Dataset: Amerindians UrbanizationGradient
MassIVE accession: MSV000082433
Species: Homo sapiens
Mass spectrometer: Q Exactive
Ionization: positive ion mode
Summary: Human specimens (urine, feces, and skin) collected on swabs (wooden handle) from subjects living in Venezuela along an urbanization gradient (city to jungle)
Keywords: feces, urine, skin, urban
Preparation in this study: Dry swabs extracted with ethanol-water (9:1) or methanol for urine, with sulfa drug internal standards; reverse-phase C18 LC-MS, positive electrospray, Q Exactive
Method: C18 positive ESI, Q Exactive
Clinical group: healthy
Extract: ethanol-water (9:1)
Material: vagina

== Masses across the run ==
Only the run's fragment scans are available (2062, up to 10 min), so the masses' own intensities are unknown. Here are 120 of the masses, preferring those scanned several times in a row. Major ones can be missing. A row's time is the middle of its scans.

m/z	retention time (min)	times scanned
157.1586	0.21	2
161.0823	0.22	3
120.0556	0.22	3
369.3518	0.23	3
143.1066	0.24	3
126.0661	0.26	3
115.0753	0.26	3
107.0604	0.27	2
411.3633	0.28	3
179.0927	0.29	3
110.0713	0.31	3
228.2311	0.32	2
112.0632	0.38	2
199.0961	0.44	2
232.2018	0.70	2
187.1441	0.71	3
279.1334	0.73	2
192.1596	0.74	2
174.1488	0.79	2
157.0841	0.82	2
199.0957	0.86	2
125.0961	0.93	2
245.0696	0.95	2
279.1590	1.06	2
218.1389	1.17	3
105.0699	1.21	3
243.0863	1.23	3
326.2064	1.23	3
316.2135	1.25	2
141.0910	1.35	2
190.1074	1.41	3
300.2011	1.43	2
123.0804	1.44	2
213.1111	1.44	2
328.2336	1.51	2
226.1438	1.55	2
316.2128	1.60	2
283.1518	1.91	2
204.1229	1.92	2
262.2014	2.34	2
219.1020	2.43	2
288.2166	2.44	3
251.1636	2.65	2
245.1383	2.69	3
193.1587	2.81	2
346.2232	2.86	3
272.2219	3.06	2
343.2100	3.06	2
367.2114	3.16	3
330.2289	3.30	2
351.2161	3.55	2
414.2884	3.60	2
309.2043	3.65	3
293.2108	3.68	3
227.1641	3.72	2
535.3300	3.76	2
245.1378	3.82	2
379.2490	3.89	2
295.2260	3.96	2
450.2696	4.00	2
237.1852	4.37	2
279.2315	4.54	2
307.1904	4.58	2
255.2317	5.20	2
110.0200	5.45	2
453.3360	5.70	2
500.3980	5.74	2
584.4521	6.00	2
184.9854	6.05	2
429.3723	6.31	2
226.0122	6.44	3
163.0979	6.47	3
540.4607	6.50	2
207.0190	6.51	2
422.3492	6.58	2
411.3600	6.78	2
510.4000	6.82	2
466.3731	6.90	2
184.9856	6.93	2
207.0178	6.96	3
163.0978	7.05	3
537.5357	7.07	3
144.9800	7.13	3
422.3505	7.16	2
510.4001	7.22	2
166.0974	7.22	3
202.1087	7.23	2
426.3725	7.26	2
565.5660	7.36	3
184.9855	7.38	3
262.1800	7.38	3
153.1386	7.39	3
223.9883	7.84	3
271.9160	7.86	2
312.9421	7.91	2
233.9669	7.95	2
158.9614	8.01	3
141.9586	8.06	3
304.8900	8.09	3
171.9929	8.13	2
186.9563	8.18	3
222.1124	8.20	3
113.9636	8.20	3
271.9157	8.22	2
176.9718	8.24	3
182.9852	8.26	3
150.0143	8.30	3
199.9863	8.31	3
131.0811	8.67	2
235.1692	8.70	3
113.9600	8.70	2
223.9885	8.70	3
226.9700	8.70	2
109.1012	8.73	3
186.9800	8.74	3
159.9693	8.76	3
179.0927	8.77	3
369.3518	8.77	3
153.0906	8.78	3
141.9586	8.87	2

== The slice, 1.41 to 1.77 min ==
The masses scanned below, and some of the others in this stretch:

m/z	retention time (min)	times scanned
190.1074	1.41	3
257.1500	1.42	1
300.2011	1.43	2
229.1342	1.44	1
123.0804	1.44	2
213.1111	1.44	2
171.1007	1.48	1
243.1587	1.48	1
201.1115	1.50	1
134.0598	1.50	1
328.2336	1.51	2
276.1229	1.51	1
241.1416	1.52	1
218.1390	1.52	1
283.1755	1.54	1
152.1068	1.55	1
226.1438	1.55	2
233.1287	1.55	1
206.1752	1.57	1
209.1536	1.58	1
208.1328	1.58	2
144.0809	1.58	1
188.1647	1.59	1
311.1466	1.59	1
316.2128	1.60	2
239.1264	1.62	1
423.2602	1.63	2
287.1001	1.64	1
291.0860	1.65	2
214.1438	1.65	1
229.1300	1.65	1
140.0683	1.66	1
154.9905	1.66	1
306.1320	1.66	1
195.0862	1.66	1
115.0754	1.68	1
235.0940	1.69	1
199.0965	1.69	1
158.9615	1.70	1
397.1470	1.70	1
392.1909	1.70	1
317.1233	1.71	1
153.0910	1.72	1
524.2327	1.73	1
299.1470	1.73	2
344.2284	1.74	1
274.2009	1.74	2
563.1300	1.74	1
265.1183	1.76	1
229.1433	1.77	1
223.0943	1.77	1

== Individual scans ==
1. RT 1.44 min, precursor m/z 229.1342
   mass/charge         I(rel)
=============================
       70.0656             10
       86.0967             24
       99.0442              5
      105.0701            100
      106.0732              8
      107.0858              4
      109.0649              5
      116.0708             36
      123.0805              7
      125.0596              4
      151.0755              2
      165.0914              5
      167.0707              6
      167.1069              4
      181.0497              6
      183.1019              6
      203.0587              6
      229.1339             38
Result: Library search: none. No formula scored well. Fragments with one fitting formula: 105.0701 C8H9+, 70.0656 C4H8N+.

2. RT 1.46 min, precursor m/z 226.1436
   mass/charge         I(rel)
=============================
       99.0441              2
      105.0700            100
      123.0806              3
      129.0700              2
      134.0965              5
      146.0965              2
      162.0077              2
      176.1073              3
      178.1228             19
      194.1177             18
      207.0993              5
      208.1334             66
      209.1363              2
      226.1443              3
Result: Ion C12H20NO3+, likely [M+H]+ of C12H19NO3; structure open. Class: Benzene and substituted derivatives.
Annotated peaks:
  226.1443: C12H20NO3+ precursor
  208.1334: C12H18NO2+ (H2O lost)
  194.1177: C11H16NO2+ (CH4O lost)
  178.1228: C11H16NO+ (CH4O2 lost)
  134.0965: C9H12N+ (C3H8O3 lost)
  105.0700: C8H9+ (C4H11NO3 lost)

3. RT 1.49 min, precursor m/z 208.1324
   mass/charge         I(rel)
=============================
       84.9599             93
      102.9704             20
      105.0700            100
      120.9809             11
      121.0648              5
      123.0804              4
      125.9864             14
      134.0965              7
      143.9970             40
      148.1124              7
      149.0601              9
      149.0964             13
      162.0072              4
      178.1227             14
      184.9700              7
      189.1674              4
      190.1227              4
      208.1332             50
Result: Ion formula C12H18NO2+; adduct and structure open. This scan alone may not settle the call. Some main peaks are unassigned, so the spectrum may be mixed.

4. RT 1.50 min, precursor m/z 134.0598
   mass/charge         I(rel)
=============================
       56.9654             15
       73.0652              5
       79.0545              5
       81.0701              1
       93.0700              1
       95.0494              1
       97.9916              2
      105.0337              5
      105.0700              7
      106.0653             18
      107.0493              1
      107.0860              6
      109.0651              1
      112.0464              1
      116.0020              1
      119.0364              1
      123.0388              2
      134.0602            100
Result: Ion formula C8H8NO+; adduct and structure open.

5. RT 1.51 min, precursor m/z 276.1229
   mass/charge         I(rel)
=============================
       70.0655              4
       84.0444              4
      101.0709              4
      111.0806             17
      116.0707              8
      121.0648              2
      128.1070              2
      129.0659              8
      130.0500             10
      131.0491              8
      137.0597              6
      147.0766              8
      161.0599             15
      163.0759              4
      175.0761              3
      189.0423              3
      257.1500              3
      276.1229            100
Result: Tentative composition C15H18NO4+.
Annotated peaks:
  276.1229: C15H18NO4+ precursor
  189.0423: C10H7NO3+•
  175.0761: C11H11O2+ (C4H7NO2 lost)
  163.0759: C10H11O2+ (C5H7NO2 lost)
  161.0599: C10H9O2+ (C5H9NO2 lost)
  137.0597: C8H9O2+ (C7H9NO2 lost)
  131.0491: C9H7O+ (C6H11NO3 lost)
  130.0500: C5H8NO3+ (C10H10O lost)
  128.1070: C7H14NO+ (C8H4O3 lost)
  121.0648: C8H9O+ (C7H9NO3 lost)
  116.0707: C5H10NO2+ (C10H8O2 lost)
  111.0806: C7H11O+ (C8H7NO3 lost)
  84.0444: C4H6NO+ (C11H12O3 lost)
  70.0655: C4H8N+

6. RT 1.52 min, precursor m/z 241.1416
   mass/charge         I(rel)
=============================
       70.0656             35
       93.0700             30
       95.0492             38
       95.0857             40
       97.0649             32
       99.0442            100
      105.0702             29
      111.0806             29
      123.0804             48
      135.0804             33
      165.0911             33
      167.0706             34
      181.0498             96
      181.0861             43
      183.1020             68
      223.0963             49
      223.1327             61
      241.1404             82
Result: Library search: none. No formula scored well. Fragments with one fitting formula: 95.0857 C7H11+, 93.0700 C7H9+, 70.0656 C4H8N+.

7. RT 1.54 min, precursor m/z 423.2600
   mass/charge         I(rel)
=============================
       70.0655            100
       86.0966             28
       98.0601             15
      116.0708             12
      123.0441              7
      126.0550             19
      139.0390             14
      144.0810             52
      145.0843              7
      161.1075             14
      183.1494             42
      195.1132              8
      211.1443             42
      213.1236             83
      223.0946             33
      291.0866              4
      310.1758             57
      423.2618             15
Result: Ion C21H35N4O5+, likely [M+H]+ of C21H34N4O5; structure open. Class: Polypeptides.
Possible structures for C21H34N4O5 [M+H]+ (probability):
  CC(C)CC(N)C(=O)N1CCCC1C(=O)N1CCCC1C(=O)N1CCCC1C(=O)O (in silico) (12%)
  CCC(C)C(N)C(=O)N1CCCC1C(=O)N1CCCC1C(=O)N1CCCC1C(=O)O (in silico) (9%)
  not listed (79%)
Annotated peaks:
  423.2618: C21H35N4O5+ precursor
  310.1758: C15H24N3O4+ (C6H11NO lost)
  223.0946: C10H13N3O3+•
  213.1236: C10H17N2O3+
  211.1443: C11H19N2O2+
  195.1132: C10H15N2O2+
  183.1494: C10H19N2O+
  161.1075: C10H13N2+
  144.0810: C10H10N+
  139.0390: C7H7O3+
  126.0550: C6H8NO2+
  123.0441: C7H7O2+
  116.0708: C5H10NO2+
  98.0601: C5H8NO+
  86.0966: C5H12N+
  70.0655: C4H8N+

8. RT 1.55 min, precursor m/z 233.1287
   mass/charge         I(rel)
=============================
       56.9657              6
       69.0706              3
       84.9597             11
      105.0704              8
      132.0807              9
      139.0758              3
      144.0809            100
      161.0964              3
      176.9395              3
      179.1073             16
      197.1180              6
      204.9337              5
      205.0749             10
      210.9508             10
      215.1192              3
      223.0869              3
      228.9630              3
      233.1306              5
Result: Ion C13H17N2O2+, likely [M+H]+ of C13H16N2O2; structure open. Class: Indoles and derivatives.
Annotated peaks:
  233.1306: C13H17N2O2+ precursor
  179.1073: C11H15O2+ (C2H2N2 lost)
  144.0809: C10H10N+ (C3H7NO2 lost)
  132.0807: C9H10N+ (C4H7NO2 lost)
  105.0704: C8H9+ (C5H8N2O2 lost)

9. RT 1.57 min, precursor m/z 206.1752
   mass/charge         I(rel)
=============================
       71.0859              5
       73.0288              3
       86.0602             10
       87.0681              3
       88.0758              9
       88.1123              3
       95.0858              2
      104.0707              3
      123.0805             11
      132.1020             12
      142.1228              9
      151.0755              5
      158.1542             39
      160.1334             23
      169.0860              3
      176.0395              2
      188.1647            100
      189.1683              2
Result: Ion C10H24NO3+, likely [M+H]+ of C10H23NO3; structure open.
Annotated peaks:
  188.1647: C10H22NO2+ (H2O lost)
  160.1334: C8H18NO2+ (C2H6O lost)
  158.1542: C9H20NO+ (CH4O2 lost)
  142.1228: C8H16NO+
  132.1020: C6H14NO2+ (C4H10O lost)
  88.0758: C4H10NO+ (C6H14O2 lost)
  86.0602: C4H8NO+
  71.0859: C5H11+ (C5H13NO3 lost)

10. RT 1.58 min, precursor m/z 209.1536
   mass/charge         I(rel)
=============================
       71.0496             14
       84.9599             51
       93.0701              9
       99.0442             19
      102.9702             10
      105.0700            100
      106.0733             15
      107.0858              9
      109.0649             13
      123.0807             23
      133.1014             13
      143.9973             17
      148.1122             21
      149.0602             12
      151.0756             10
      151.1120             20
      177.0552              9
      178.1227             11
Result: Ion C13H21O2+, likely [M+H]+ of C13H20O2; structure open.
Annotated peaks:
  151.1120: C10H15O+ (C3H6O lost)
  151.0756: C9H11O2+ (C4H10 lost)
  133.1014: C10H13+ (C3H8O2 lost)
  123.0807: C8H11O+ (C5H10O lost)
  109.0649: C7H9O+ (C6H12O lost)
  107.0858: C8H11+ (C5H10O2 lost)
  105.0700: C8H9+ (C5H12O2 lost)
  99.0442: C5H7O2+ (C8H14 lost)
  93.0701: C7H9+ (C6H12O2 lost)
  71.0496: C4H7O+ (C9H14O lost)

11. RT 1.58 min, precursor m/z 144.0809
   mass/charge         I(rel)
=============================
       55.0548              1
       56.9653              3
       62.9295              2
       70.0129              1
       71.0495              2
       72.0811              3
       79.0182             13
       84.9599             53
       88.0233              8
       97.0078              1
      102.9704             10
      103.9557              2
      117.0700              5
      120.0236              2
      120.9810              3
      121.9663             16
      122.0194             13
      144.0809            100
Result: Tentative composition C10H10N+. This scan alone may not settle the call.

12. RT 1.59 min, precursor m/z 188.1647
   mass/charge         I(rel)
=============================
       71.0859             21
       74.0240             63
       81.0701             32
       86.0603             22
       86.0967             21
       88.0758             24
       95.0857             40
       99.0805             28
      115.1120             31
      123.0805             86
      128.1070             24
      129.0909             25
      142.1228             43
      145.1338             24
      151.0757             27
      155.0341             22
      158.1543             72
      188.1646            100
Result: Appears at about the same time as scan 9, and together they fit one molecule, C10H23NO3, as [M+H]+ there and [M+H-H2O]+ here. That would make the ion C10H22NO2+.
Annotated peaks:
  188.1646: C10H22NO2+ precursor
  158.1543: C9H20NO+ (CH2O lost)
  142.1228: C8H16NO+ (C2H6O lost)
  129.0909: C7H13O2+ (C3H9N lost)
  128.1070: C7H14NO+ (C3H8O lost)
  115.1120: C7H15O+ (C3H7NO lost)
  99.0805: C6H11O+ (C4H11NO lost)
  95.0857: C7H11+
  88.0758: C4H10NO+ (C6H12O lost)
  86.0967: C5H12N+ (C5H10O2 lost)
  86.0603: C4H8NO+ (C6H14O lost)
  81.0701: C6H9+
  74.0240: C2H4NO2+ (C8H18 lost)
  71.0859: C5H11+ (C5H11NO2 lost)

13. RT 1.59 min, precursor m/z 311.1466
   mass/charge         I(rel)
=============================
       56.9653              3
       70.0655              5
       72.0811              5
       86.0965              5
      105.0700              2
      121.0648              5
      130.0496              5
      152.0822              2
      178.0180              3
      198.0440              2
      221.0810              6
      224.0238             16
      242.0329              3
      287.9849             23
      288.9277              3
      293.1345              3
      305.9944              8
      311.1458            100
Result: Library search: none. No formula scored well. Fragments with one fitting formula: 130.0496 C5H8NO3+, 105.0700 C8H9+, 86.0965 C5H12N+, 72.0811 C4H10N+, 70.0655 C4H8N+.

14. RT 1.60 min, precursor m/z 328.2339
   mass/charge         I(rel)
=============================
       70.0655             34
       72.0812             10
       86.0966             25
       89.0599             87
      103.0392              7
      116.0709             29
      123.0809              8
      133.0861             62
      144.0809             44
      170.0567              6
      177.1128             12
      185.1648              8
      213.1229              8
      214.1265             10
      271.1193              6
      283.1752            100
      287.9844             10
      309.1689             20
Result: Tentative composition C14H34NO7+. This scan alone may not settle the call.
Annotated peaks:
  283.1752: C12H27O7+ (C2H7N lost)
  177.1128: C8H17O4+
  133.0861: C6H13O3+
  123.0809: C8H11O+
  103.0392: C4H7O3+
  89.0599: C4H9O2+

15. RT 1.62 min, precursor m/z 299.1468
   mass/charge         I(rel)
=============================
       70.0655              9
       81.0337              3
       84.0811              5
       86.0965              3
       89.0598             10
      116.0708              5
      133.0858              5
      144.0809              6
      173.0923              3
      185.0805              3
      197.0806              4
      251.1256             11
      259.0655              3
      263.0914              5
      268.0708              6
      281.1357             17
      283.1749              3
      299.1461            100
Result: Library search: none. No formula scored well. Neutral losses: H2O to 281.1357. Fragments with one fitting formula: 144.0809 C10H10N+, 116.0708 C5H10NO2+, 89.0598 C4H9O2+, 86.0965 C5H12N+, 84.0811 C5H10N+, 81.0337 C5H5O+, 70.0655 C4H8N+.

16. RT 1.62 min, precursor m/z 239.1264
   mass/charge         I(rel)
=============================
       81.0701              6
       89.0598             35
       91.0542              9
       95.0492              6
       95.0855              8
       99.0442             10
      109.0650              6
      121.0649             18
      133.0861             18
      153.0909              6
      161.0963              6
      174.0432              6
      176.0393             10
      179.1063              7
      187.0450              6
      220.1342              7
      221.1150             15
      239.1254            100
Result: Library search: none. Formula candidates: C13H19O4+, score 0.56. Top candidate: [M+H]+ of C13H18O4. Under C13H19O4+: assigned product ions: 179.1063 C11H15O2+, 161.0963 C11H13O+, 153.0909 C9H13O2+, 133.0861 C6H13O3+, 121.0649 C8H9O+, 109.0650 C7H9O+, 99.0442 C5H7O2+, 95.0855 C7H11+, 95.0492 C6H7O+, 91.0542 C7H7+, 89.0598 C4H9O2+, 81.0701 C6H9+. Neutral losses: H2O to 221.1150, C2H4O2 to 179.1063.

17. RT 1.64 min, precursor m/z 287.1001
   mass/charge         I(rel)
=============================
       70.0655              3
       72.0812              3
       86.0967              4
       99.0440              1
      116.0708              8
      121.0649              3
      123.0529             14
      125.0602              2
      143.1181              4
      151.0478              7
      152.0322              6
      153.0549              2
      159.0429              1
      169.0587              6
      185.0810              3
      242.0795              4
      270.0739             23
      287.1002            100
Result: Likely Phenylacetylglutamine, NC(=O)CCC(NC(=O)Cc1ccccc1)C(=O)O (C13H16N2O4, [M+Na]+). Class: Carboxylic acids and derivatives.
Possible structures for C13H16N2O4 [M+Na]+ (probability):
  Phenylacetylglutamine, NC(=O)CCC(NC(=O)Cc1ccccc1)C(=O)O (84%)
  not listed (16%)
Annotated peaks:
  287.1002: C13H16N2NaO4+ precursor
  270.0739: C13H13NNaO4+ (NH3 lost)
  242.0795: C12H13NNaO3+ (CH3NO lost)
  185.0810: C9H13O4+ (C4H3N2Na lost)
  169.0587: C5H10N2NaO3+ (C8H6O lost)
  152.0322: C5H7NNaO3+ (C8H9NO lost)
  151.0478: C5H8N2NaO2+ (C8H8O2 lost)
  123.0529: C4H8N2NaO+ (C9H8O3 lost)
  121.0649: C8H9O+ (*C(=O)Cc1ccccc1)
  116.0708: C5H10NO2+ (C8H6NNaO2 lost)
  99.0440: C5H7O2+ (C8H9N2NaO2 lost)
  86.0967: C5H12N+
  72.0812: C4H10N+
  70.0655: C4H8N+

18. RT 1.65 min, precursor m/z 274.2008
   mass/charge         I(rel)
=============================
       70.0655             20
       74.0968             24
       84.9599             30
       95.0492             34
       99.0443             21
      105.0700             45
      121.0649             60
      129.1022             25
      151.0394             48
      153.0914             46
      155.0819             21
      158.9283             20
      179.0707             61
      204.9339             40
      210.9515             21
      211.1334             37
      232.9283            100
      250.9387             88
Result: Tentative composition C14H28NO4+. This scan alone may not settle the call. Some main peaks are unassigned, so the spectrum may be mixed.

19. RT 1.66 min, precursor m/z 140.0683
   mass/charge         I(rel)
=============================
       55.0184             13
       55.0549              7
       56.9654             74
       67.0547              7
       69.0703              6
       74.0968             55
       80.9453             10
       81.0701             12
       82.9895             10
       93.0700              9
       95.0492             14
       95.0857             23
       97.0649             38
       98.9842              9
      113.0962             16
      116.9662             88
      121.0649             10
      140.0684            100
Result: Tentative composition C5H11NNaO2+. This spectrum alone may not be enough to confirm it. Some main peaks are unassigned, so the spectrum may be mixed.

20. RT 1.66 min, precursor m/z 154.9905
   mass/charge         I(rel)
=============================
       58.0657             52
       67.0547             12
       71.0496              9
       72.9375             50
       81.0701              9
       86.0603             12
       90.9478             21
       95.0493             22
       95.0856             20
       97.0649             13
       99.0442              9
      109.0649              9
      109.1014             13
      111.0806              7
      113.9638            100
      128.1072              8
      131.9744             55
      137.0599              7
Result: Reads as iron adduct ion (FeC4H7N2O+).

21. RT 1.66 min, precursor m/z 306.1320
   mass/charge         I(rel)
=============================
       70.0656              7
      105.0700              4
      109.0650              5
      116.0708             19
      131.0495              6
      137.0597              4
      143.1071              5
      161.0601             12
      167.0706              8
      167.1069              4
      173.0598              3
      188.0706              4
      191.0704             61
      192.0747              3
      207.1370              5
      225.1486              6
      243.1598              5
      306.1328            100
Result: Tentative composition C16H20NO5+.
Annotated peaks:
  306.1328: C16H20NO5+ precursor
  207.1370: C13H19O2+ (C3HNO3 lost)
  191.0704: C11H11O3+ (C5H9NO2 lost)
  188.0706: C11H10NO2+ (C5H10O3 lost)
  173.0598: C11H9O2+ (C5H11NO3 lost)
  167.1069: C10H15O2+ (C6H5NO3 lost)
  167.0706: C9H11O3+ (C7H9NO2 lost)
  161.0601: C10H9O2+ (C6H11NO3 lost)
  143.1071: C8H15O2+ (C8H5NO3 lost)
  137.0597: C8H9O2+ (C8H11NO3 lost)
  131.0495: C9H7O+ (C7H13NO4 lost)
  116.0708: C5H10NO2+ (C11H10O3 lost)
  109.0650: C7H9O+ (C9H11NO4 lost)
  105.0700: C8H9+
  70.0656: C4H8N+

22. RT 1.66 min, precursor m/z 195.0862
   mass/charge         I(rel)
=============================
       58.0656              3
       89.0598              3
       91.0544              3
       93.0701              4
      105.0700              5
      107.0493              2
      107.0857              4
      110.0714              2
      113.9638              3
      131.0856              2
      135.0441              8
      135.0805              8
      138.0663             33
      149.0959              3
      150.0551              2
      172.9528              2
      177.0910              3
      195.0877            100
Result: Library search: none. No formula scored well. Fragments with one fitting formula: 89.0598 C4H9O2+, 58.0656 C3H8N+.

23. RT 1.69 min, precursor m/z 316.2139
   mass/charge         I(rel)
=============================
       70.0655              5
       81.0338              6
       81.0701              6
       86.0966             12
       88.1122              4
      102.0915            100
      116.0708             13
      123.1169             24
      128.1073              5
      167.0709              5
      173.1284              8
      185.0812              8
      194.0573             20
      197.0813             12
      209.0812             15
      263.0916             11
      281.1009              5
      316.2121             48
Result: Ion C16H30NO5+, likely [M+H]+ of C16H29NO5; structure open.
Possible structures for C16H29NO5 [M+H]+ (probability):
  CC1(C)CC(OC(=O)CCCC(=O)O)CC(C)(C)N1CCO (in silico) (13%)
  COC(=O)CCC(=O)OCCN1C(C)(C)CC(O)CC1(C)C (3%)
  not listed (84%)
Annotated peaks:
  316.2121: C16H30NO5+ precursor
  185.0812: C9H13O4+ (C7H17NO lost)
  167.0709: C9H11O3+
  128.1073: C7H14NO+ (C9H16O4 lost)
  123.1169: C9H15+ (C7H15NO5 lost)
  116.0708: C5H10NO2+
  102.0915: C5H12NO+
  88.1122: C5H14N+
  86.0966: C5H12N+
  81.0701: C6H9+
  81.0338: C5H5O+
  70.0655: C4H8N+

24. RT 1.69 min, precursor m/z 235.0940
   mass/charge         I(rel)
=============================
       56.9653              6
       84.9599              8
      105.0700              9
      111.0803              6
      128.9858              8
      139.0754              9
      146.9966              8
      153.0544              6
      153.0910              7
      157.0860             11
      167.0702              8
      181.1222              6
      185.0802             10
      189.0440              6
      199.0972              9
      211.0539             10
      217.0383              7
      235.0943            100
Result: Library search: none. No formula scored well. Fragments with one fitting formula: 105.0700 C8H9+.

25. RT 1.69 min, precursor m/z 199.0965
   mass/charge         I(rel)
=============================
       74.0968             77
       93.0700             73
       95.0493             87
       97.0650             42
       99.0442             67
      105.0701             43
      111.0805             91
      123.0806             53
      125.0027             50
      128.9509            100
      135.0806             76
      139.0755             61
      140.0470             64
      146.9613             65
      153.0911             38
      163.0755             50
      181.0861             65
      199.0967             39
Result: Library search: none. No formula scored well. Neutral losses: H2O to 181.0861, 2 H2O to 163.0755, C2H4O2 to 139.0755, CH2O2 + H2O to 135.0806. Fragments with one fitting formula: 105.0701 C8H9+, 95.0493 C6H7O+, 93.0700 C7H9+.

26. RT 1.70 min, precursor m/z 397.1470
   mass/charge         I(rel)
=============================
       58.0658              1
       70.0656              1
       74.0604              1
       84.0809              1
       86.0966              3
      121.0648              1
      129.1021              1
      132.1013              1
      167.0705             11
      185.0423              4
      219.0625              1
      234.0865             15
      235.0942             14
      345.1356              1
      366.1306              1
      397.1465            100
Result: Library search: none. No formula scored well. Neutral losses: C6H10O5 to 235.0942. Fragments with one fitting formula: 86.0966 C5H12N+, 74.0604 C3H8NO+, 70.0656 C4H8N+.

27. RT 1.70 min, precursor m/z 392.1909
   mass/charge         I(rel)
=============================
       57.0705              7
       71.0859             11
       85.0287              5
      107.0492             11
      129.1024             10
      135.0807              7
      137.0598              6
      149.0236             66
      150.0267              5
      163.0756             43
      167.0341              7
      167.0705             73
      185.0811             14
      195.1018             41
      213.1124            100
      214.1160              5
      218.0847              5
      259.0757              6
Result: Tentatively Dihydrosyringin, COc1cc(CCCO)cc(OC)c1OC1OC(CO)C(O)C(O)C1O or a related isomer (C17H26O9, [M+NH4]+). Class: Organooxygen compounds.
Annotated peaks:
  213.1124: C11H17O4+ (C6H13NO5 lost)
  195.1018: C11H15O3+ (C6H15NO6 lost)
  185.0811: C9H13O4+
  167.0705: C9H11O3+
  167.0341: C8H7O4+
  163.0756: C10H11O2+
  149.0236: C8H5O3+
  137.0598: C8H9O2+
  135.0807: C9H11O+
  107.0492: C7H7O+
  85.0287: C4H5O2+
  71.0859: C5H11+
  57.0705: C4H9+

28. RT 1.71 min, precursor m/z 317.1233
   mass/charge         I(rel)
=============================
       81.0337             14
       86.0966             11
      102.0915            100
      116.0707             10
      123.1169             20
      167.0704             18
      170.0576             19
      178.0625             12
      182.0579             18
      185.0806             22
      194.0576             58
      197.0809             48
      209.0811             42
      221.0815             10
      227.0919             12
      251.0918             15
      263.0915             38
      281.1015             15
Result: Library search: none. No formula scored well. Neutral losses: 2 H2O to 281.1015, 3 H2O to 263.0915, C5H8O4 to 185.0806. Fragments with one fitting formula: 123.1169 C9H15+, 116.0707 C5H10NO2+, 86.0966 C5H12N+, 81.0337 C5H5O+.

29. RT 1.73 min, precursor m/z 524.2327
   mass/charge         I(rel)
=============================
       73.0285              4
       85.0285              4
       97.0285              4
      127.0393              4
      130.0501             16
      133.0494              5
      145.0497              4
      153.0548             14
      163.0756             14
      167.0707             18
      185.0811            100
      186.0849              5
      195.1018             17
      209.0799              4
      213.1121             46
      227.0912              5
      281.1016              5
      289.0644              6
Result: Ion C22H38NO13+, likely [M+NH4]+ of C22H34O13; structure open.
Annotated peaks:
  281.1016: C14H17O6+
  227.0912: C11H15O5+
  213.1121: C11H17O4+
  195.1018: C11H15O3+
  185.0811: C9H13O4+
  167.0707: C9H11O3+
  163.0756: C10H11O2+
  153.0548: C8H9O3+
  133.0494: C5H9O4+
  97.0285: C5H5O2+
  85.0285: C4H5O2+

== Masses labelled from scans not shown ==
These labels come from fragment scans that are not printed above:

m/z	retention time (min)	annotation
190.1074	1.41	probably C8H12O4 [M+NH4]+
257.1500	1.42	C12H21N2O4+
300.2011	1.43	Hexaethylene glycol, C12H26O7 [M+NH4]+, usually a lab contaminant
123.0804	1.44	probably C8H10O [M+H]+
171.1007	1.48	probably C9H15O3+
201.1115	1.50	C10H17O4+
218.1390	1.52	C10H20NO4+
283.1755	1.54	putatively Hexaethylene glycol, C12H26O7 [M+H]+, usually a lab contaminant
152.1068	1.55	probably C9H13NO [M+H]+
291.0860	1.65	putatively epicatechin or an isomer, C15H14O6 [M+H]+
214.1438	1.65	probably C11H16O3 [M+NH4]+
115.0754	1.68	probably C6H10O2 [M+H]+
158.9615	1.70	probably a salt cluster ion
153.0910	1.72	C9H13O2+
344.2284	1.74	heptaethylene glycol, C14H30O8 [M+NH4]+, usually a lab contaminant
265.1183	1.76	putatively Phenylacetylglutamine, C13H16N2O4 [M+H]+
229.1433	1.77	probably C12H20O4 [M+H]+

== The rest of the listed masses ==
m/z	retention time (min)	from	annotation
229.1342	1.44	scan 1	unlabelled
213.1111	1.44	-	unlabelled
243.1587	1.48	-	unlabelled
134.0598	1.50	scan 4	probably C8H8NO+
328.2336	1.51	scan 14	tentatively C14H34NO7+
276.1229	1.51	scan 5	tentatively C15H18NO4+
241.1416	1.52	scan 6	unlabelled
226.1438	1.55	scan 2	probably C12H19NO3 [M+H]+
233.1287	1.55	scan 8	probably C13H16N2O2 [M+H]+
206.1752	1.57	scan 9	probably C10H23NO3 [M+H]+
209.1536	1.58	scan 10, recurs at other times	probably C13H20O2 [M+H]+ (perhaps background, or a peak's tail)
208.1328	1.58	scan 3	probably C12H18NO2+ (the spectrum may be mixed)
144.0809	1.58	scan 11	tentatively C10H10N+
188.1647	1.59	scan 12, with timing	probably [M+H-H2O]+ of the molecule that gives 206.1752 (C10H23NO3)
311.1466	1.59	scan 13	unlabelled
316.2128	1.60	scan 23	probably C16H29NO5 [M+H]+
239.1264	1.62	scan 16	unlabelled
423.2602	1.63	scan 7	probably C21H34N4O5 [M+H]+
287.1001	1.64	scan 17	likely Phenylacetylglutamine, C13H16N2O4 [M+Na]+
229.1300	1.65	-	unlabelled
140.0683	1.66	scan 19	tentatively C5H11NNaO2+ (the spectrum may be mixed)
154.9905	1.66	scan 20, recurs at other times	probably an iron adduct ion (perhaps background, or a peak's tail)
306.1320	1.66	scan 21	tentatively C16H20NO5+
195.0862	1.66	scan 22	unlabelled
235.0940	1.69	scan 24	unlabelled
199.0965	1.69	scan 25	unlabelled
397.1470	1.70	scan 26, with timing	probably [M+Na]+ of the molecule that gives 392.1909 (tentatively Dihydrosyringin or an isomer)
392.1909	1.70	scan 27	tentatively Dihydrosyringin or an isomer, C17H26O9 [M+NH4]+
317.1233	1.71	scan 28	unlabelled
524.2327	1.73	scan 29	probably C22H34O13 [M+NH4]+
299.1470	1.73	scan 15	unlabelled
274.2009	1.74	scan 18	tentatively C14H28NO4+ (the spectrum may be mixed)
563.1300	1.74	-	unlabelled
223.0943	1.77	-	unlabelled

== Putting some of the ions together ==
- At 1.57 min, 2 masses probably come from one molecule, C10H23NO3: 206.1752 [M+H]+ and 188.1647 [M+H-H2O]+.
- At 1.70 min, 2 masses probably come from one molecule, tentatively Dihydrosyringin or an isomer (C17H26O9): 392.1909 [M+NH4]+ and 397.1470 [M+Na]+.